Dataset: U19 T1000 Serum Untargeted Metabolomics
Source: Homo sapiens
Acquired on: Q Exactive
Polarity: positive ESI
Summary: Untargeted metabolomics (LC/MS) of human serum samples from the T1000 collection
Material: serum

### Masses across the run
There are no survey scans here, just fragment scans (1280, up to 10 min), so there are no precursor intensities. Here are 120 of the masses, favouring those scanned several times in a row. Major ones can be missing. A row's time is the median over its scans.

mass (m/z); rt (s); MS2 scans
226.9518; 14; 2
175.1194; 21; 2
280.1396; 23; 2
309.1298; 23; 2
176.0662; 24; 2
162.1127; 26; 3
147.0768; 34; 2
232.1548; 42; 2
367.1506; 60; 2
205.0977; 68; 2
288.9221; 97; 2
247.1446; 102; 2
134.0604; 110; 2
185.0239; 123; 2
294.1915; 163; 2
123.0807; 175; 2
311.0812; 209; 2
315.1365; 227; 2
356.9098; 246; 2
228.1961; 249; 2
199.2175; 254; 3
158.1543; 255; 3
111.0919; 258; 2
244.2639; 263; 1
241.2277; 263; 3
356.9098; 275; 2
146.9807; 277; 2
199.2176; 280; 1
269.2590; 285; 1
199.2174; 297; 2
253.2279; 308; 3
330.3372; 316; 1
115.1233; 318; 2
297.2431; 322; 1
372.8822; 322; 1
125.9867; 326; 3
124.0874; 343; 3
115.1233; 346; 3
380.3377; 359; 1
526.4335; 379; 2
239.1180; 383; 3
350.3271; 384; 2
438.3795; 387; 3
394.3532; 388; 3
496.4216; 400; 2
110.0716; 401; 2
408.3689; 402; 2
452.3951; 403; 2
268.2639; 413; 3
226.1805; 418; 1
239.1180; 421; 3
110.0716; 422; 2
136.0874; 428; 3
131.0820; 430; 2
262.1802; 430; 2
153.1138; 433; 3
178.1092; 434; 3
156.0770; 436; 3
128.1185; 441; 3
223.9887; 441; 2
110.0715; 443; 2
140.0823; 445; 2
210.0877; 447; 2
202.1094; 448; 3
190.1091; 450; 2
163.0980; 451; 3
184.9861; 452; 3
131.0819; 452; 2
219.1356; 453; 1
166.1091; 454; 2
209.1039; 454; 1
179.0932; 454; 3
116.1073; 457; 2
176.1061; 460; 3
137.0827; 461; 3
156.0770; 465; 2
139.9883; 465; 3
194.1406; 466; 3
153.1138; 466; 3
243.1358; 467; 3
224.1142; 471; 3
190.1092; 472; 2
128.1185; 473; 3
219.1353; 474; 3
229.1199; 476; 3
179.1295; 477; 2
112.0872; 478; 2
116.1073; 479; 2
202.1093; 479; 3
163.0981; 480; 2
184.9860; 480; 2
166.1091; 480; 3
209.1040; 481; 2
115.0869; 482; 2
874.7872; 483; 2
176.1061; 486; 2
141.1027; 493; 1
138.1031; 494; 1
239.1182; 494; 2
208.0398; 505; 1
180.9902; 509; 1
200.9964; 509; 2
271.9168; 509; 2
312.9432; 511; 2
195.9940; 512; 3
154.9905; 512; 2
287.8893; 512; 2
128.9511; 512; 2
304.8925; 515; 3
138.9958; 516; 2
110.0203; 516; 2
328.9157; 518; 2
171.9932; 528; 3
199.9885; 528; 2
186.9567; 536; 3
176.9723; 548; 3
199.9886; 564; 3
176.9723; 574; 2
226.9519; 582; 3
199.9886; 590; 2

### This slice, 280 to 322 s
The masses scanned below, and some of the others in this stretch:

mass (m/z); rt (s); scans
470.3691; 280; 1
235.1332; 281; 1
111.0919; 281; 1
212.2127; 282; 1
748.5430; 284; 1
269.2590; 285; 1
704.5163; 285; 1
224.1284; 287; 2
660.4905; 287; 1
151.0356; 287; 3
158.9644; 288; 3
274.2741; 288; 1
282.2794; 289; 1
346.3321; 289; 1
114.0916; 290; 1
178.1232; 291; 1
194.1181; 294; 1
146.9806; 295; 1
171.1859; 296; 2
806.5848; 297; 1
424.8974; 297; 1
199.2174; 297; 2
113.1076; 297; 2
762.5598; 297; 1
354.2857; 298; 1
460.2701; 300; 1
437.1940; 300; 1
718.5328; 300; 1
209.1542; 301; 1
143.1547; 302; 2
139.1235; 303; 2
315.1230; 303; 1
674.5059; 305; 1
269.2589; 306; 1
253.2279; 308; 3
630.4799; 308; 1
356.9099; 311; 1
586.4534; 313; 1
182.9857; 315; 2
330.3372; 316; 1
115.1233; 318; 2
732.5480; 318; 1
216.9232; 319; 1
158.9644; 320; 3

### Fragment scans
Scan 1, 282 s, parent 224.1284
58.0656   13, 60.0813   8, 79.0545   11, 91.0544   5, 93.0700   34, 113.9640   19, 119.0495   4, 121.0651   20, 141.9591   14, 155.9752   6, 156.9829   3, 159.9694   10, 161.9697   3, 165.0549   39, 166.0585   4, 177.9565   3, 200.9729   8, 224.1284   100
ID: Ion formula C12H18NO3+; adduct and structure open. (p = 1.00).
Peak formulas, by exact mass:
  224.1284: precursor
  165.0549: C9H9O3+ (loss of C3H9N)
  121.0651: C8H9O+
  119.0495: C8H7O+
  93.0700: C7H9+
  91.0544: C7H7+
  79.0545: C6H7+
  60.0813: C3H10N+
  58.0656: C3H8N+

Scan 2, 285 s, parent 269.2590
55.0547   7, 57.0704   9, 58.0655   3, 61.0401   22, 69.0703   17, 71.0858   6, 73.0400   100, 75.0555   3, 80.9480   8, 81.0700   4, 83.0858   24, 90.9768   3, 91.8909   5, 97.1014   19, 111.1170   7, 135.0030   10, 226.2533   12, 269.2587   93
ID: Ion C16H33N2O+, likely [M+H]+ of C16H32N2O; structure open. (p = 0.81).
Peak formulas, by exact mass:
  269.2587: precursor
  226.2533: C15H32N+ (loss of HNCO)
  111.1170: C8H15+
  97.1014: C7H13+
  83.0858: C6H11+
  73.0400: C2H5N2O+
  71.0858: C5H11+
  69.0703: C5H9+
  57.0704: C4H9+
  55.0547: C4H7+

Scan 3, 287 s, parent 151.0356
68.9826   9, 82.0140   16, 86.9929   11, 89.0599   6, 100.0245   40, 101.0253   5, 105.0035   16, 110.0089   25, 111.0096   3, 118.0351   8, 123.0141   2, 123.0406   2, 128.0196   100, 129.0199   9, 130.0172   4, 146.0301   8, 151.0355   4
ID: Reads as magnesium adduct ion (MgC5H7N2O2+). (p = 0.79)

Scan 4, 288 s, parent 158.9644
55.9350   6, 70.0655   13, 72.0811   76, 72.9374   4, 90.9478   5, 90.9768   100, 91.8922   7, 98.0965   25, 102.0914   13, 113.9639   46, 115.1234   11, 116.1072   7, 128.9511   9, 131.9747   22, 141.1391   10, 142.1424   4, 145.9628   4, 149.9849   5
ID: Likely salt cluster ion. A better scan would help confirm this. (p = 0.78)

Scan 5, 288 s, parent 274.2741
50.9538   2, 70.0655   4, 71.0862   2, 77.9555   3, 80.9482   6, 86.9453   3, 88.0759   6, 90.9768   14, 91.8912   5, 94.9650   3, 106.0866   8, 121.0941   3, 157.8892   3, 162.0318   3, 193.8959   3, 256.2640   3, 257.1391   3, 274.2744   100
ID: Ion formula C16H36NO2+; adduct and structure open. A better scan would help confirm this.

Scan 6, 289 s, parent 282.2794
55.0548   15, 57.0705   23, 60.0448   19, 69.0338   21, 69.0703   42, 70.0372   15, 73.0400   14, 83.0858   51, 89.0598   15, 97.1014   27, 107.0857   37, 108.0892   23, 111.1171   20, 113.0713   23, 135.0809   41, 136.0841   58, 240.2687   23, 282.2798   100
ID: Best ion formula, uncertain: C18H36NO+. (p = 0.67).
Peak formulas, by exact mass:
  282.2798: precursor
  240.2687: C16H34N+ (loss of C2H2O)
  111.1171: C8H15+
  107.0857: C8H11+
  97.1014: C7H13+
  83.0858: C6H11+
  69.0703: C5H9+
  69.0338: C4H5O+
  60.0448: C2H6NO+
  57.0705: C4H9+
  55.0548: C4H7+

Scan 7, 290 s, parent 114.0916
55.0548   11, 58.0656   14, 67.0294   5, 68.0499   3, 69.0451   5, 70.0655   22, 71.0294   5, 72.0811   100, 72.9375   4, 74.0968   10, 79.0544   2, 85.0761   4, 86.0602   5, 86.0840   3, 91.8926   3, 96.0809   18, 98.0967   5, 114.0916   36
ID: Ion formula C6H12NO+; adduct and structure open. (p = 1.00).
Peak formulas, by exact mass:
  114.0916: precursor
  96.0809: C6H10N+ (loss of H2O)
  86.0602: C4H8NO+ (loss of C2H4)
  72.0811: C4H10N+ (loss of C2H2O)
  70.0655: C4H8N+ (loss of C2H4O)
  58.0656: C3H8N+ (loss of C3H4O)
  55.0548: C4H7+ (loss of C2H5NO)

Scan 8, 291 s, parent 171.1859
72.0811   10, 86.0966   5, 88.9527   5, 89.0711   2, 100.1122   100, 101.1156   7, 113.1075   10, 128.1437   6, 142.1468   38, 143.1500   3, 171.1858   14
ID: Ion C10H23N2+, likely [M+H]+ of C10H22N2; structure open. (p = 0.89).
Ranked candidates for C10H22N2 [M+H]+:
  N,N,N',N'-tetraethylethene-1,2-diamine, CCN(C=CN(CC)CC)CC (17%)
  something else (83%)
Peak formulas, by exact mass:
  171.1858: precursor
  128.1437: C8H18N+ (loss of C2H5N)
  113.1075: C6H13N2+ (loss of C4H10)
  100.1122: C6H14N+ (loss of C4H9N)
  86.0966: C5H12N+ (loss of C5H11N)
  72.0811: C4H10N+ (loss of C6H13N)

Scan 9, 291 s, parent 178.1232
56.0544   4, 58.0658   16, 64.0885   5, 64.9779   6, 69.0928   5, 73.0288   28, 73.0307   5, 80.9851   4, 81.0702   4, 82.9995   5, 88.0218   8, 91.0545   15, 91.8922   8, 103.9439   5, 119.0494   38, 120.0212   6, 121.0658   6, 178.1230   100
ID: Ion formula C11H16NO+; adduct and structure open.

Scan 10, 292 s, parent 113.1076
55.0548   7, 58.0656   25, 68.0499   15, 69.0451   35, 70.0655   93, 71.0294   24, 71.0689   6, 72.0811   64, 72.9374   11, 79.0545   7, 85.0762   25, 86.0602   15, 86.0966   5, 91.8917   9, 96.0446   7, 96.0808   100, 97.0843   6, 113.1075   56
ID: Ion formula C6H13N2+; adduct and structure open. (p = 1.00).
Peak formulas, by exact mass:
  113.1075: precursor
  96.0808: C6H10N+ (loss of NH3)
  86.0966: C5H12N+ (loss of HCN)
  85.0762: C4H9N2+ (loss of C2H4)
  72.0811: C4H10N+ (loss of C2H3N)
  70.0655: C4H8N+ (loss of C2H5N)
  69.0451: C3H5N2+ (loss of C3H8)
  68.0499: C4H6N+ (loss of C2H7N)
  58.0656: C3H8N+ (loss of C3H5N)
  55.0548: C4H7+ (loss of C2H6N2)

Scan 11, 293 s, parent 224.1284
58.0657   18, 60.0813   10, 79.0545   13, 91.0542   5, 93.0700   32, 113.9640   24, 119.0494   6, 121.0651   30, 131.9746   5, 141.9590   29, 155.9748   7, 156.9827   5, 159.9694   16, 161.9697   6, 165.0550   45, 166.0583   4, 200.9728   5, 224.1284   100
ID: Ion formula C12H18NO3+; adduct and structure open. (p = 1.00).
Peak formulas, by exact mass:
  224.1284: precursor
  165.0550: C9H9O3+ (loss of C3H9N)
  121.0651: C8H9O+
  119.0494: C8H7O+
  93.0700: C7H9+
  91.0542: C7H7+
  79.0545: C6H7+
  60.0813: C3H10N+
  58.0657: C3H8N+

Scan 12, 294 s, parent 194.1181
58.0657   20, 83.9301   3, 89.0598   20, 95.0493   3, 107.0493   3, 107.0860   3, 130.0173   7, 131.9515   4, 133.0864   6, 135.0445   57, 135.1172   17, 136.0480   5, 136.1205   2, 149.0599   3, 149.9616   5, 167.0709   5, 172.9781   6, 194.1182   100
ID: Best ion formula, uncertain: C11H16NO2+. (p = 0.66).
Ranked candidates for C11H16NO2 [M]+:
  (3-carboxyphenyl)methyl-trimethylazanium, C[N+](C)(C)Cc1cccc(C(=O)O)c1 (39%)
  (4-carboxyphenyl)methyl-trimethylazanium, C[N+](C)(C)Cc1ccc(C(=O)O)cc1 (5%)
  something else (56%)
Peak formulas, by exact mass:
  194.1182: precursor
  149.0599: C9H9O2+ (loss of C2H7N)
  135.1172: C10H15+ (loss of CHNO2)
  135.0445: C8H7O2+ (loss of C3H9N)
  107.0860: C8H11+ (loss of C3H5NO2)
  107.0493: C7H7O+ (loss of C4H9NO)
  95.0493: C6H7O+ (loss of C5H9NO)
  58.0657: C3H8N+

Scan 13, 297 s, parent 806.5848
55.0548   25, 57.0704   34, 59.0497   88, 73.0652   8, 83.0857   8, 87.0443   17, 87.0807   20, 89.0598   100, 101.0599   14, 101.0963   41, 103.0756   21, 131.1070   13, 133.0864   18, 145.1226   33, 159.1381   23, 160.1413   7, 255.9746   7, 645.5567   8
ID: Ion C39H84NO15+, likely [M+NH4]+ of C39H80O15; structure open. (p = 0.78). Class: Organooxygen compounds.
Peak formulas, by exact mass:
  159.1381: C9H19O2+
  145.1226: C8H17O2+
  133.0864: C6H13O3+
  131.1070: C7H15O2+
  103.0756: C5H11O2+
  101.0963: C6H13O+
  101.0599: C5H9O2+
  89.0598: C4H9O2+
  87.0807: C5H11O+
  87.0443: C4H7O2+
  83.0857: C6H11+
  73.0652: C4H9O+
  59.0497: C3H7O+
  57.0704: C4H9+
  55.0548: C4H7+

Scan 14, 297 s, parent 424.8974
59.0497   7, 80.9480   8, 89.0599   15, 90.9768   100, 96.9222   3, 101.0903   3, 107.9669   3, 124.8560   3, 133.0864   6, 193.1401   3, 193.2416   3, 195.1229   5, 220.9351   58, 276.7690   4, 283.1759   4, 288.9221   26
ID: Small ions: 133.0864 C6H13O3+, 89.0599 C4H9O2+, 59.0497 C3H7O+.

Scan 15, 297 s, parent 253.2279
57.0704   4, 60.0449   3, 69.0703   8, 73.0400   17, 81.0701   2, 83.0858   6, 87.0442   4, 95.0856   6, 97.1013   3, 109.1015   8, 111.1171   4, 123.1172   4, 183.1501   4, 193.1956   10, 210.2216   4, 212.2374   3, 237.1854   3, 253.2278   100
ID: Best ion formula, uncertain: C15H29N2O+. (p = 0.80).
Peak formulas, by exact mass:
  253.2278: precursor
  210.2216: C14H28N+ (loss of HNCO)
  193.1956: C14H25+ (loss of CH4N2O)
  183.1501: C10H19N2O+ (loss of C5H10)
  123.1172: C9H15+
  111.1171: C8H15+
  109.1015: C8H13+
  97.1013: C7H13+
  95.0856: C7H11+
  83.0858: C6H11+
  81.0701: C6H9+
  73.0400: C2H5N2O+
  69.0703: C5H9+
  60.0449: C2H6NO+
  57.0704: C4H9+

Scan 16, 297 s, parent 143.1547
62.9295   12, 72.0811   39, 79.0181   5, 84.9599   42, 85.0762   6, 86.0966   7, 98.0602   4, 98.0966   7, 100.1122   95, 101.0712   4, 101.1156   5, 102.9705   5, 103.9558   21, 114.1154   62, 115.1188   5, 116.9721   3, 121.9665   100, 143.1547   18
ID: Ion C8H19N2+, likely [M+H]+ of C8H18N2; structure open. (p = 0.80).
Peak formulas, by exact mass:
  143.1547: precursor
  100.1122: C6H14N+ (loss of C2H5N)
  98.0966: C6H12N+ (loss of C2H7N)
  86.0966: C5H12N+ (loss of C3H7N)
  85.0762: C4H9N2+ (loss of C4H10)
  72.0811: C4H10N+ (loss of C4H9N)

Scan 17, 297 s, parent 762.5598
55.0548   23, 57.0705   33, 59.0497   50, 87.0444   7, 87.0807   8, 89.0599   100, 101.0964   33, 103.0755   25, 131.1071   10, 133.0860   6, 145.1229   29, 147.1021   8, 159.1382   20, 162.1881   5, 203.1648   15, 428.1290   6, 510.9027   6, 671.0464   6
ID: Best ion formula, uncertain: C37H80NO14+. (p = 0.84). Class: Organooxygen compounds.
Peak formulas, by exact mass:
  203.1648: C11H23O3+
  159.1382: C9H19O2+
  147.1021: C7H15O3+
  145.1229: C8H17O2+
  133.0860: C6H13O3+
  131.1071: C7H15O2+
  103.0755: C5H11O2+
  101.0964: C6H13O+
  89.0599: C4H9O2+
  87.0807: C5H11O+
  87.0444: C4H7O2+
  59.0497: C3H7O+
  57.0705: C4H9+
  55.0548: C4H7+

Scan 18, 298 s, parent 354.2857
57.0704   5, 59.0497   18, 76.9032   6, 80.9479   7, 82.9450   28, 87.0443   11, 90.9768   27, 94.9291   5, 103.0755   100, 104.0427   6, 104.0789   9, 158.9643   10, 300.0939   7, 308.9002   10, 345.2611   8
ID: Ion C17H40NO6+, likely [M+NH4]+ of C17H36O6; structure open. (p = 0.83). Class: Organooxygen compounds.
Ranked candidates for C17H36O6 [M+NH4]+:
  CCCCCCOCCOCCOCCOCCOCCOC (15%)
  something else (85%)
Peak formulas, by exact mass:
  103.0755: C5H11O2+
  87.0443: C4H7O2+
  59.0497: C3H7O+
  57.0704: C4H9+

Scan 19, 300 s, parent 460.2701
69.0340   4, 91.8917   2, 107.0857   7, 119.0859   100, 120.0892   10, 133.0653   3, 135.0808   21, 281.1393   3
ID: Best ion formula, uncertain: C26H38NO6+. A better scan would help confirm this. (p = 0.88).
Peak formulas, by exact mass:
  135.0808: C9H11O+
  119.0859: C9H11+
  107.0857: C8H11+

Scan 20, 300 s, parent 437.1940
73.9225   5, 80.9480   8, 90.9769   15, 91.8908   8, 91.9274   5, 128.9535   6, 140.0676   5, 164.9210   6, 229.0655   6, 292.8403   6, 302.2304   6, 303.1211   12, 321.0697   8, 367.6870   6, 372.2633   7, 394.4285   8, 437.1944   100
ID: Best ion formula, uncertain: C24H30NaO6+. A better scan would help confirm this.

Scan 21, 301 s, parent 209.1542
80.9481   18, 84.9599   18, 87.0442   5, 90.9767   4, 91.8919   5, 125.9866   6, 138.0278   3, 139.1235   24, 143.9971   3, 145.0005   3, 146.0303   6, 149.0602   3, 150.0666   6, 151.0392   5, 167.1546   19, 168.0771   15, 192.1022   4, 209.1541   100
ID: Best ion formula, uncertain: C13H21O2+. The call may need more than this one scan.

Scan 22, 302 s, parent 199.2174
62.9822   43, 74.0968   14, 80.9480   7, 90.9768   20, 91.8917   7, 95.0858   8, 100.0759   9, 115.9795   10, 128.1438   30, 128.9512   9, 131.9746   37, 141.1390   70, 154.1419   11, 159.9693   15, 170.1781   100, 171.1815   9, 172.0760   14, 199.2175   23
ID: Small ions: 141.1390 C8H17N2+, 128.1438 C8H18N+, 74.0968 C4H12N+.

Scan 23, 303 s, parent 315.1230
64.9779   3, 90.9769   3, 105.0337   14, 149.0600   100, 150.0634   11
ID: Tentatively Diethylene glycol dibenzoate, O=C(OCCOCCOC(=O)c1ccccc1)c1ccccc1 (C18H18O5, [M+H]+). (p = 0.68).
Ranked candidates for C18H18O5 [M+H]+:
  Diethylene glycol dibenzoate, O=C(OCCOCCOC(=O)c1ccccc1)c1ccccc1 (68%)
  something else (32%)
Peak formulas, by exact mass:
  149.0600: C9H9O2+
  105.0337: C7H5O+

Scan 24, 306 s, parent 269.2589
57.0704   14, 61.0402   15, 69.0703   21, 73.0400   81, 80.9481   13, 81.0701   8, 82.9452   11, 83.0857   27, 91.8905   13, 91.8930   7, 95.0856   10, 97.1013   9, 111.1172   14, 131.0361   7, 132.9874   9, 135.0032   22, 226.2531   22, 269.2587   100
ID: Best ion formula, uncertain: C16H33N2O+. (p = 0.62).
Peak formulas, by exact mass:
  269.2587: precursor
  226.2531: C15H32N+ (loss of HNCO)
  111.1172: C8H15+
  97.1013: C7H13+
  95.0856: C7H11+
  83.0857: C6H11+
  81.0701: C6H9+
  73.0400: C2H5N2O+
  69.0703: C5H9+
  57.0704: C4H9+

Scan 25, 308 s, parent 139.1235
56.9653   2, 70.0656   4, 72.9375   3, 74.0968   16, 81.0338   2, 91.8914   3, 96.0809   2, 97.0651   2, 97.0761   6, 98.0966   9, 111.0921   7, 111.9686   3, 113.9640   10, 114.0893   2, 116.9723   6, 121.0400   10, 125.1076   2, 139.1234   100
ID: Best ion formula, uncertain: C8H15N2+. A better scan would help confirm this. (p = 0.83).
Peak formulas, by exact mass:
  139.1234: precursor
  125.1076: C7H13N2+ (loss of CH2)
  111.0921: C6H11N2+ (loss of C2H4)
  98.0966: C6H12N+ (loss of C2H3N)
  97.0761: C5H9N2+ (loss of C3H6)
  96.0809: C6H10N+ (loss of C2H5N)
  74.0968: C4H12N+ (loss of C4H3N)
  70.0656: C4H8N+ (loss of C4H7N)

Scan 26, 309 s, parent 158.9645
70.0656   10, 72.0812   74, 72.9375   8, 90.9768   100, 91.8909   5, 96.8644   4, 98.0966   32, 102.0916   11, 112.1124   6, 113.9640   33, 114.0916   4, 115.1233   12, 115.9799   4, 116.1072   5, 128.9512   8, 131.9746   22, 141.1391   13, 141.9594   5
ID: Likely salt cluster ion. A better scan would help confirm this. (p = 0.78)

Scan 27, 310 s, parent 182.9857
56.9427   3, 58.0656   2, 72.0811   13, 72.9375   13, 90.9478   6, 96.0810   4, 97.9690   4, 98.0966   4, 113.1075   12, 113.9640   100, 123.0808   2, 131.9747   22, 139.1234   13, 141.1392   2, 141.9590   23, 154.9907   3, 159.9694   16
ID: Likely inorganic or metal-containing ion. (p = 0.80)

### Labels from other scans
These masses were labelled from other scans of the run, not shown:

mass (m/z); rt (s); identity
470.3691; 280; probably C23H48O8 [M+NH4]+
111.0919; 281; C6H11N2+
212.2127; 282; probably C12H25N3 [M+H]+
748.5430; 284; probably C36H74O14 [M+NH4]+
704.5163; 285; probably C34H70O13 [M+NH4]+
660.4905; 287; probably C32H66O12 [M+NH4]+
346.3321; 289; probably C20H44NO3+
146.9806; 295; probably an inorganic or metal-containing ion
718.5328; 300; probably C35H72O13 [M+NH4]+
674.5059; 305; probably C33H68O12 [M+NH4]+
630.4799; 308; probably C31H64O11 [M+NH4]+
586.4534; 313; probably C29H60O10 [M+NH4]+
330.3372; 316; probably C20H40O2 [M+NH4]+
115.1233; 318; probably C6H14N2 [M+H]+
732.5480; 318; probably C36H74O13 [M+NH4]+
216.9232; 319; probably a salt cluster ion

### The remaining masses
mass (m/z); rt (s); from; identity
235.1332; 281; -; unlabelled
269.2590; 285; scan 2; probably C16H32N2O [M+H]+
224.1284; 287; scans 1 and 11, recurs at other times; C12H18NO3+ (perhaps background, or a peak's tail)
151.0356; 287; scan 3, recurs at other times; probably a magnesium adduct ion (perhaps background, or a peak's tail)
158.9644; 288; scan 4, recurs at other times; probably a salt cluster ion (perhaps background, or a peak's tail)
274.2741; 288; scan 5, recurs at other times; probably C16H36NO2+ (perhaps background, or a peak's tail)
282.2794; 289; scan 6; tentatively C18H36NO+
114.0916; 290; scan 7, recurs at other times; C6H12NO+ (perhaps background, or a peak's tail)
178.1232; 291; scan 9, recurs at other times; probably C11H16NO+ (perhaps background, or a peak's tail)
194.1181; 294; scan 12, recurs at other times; tentatively C11H16NO2+ (perhaps background, or a peak's tail)
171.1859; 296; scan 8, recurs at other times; probably C10H22N2 [M+H]+ (perhaps background, or a peak's tail)
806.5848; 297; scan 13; probably C39H80O15 [M+NH4]+
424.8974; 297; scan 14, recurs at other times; unlabelled (perhaps background, or a peak's tail)
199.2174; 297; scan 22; unlabelled
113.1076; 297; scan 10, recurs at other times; C6H13N2+ (perhaps background, or a peak's tail)
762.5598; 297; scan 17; tentatively C37H80NO14+
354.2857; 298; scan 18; probably C17H36O6 [M+NH4]+
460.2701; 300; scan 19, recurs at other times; tentatively C26H38NO6+ (perhaps background, or a peak's tail)
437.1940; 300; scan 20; tentatively C24H30NaO6+
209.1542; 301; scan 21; tentatively C13H21O2+
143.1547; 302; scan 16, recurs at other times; probably C8H18N2 [M+H]+ (perhaps background, or a peak's tail)
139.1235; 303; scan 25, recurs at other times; tentatively C8H15N2+ (perhaps background, or a peak's tail)
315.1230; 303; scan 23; tentatively Diethylene glycol dibenzoate, C18H18O5 [M+H]+, usually a lab contaminant
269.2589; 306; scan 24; tentatively C16H33N2O+
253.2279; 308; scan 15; tentatively C15H29N2O+
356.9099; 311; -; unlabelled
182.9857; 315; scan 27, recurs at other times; probably an inorganic or metal-containing ion (perhaps background, or a peak's tail)
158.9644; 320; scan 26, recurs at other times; probably a salt cluster ion (perhaps background, or a peak's tail)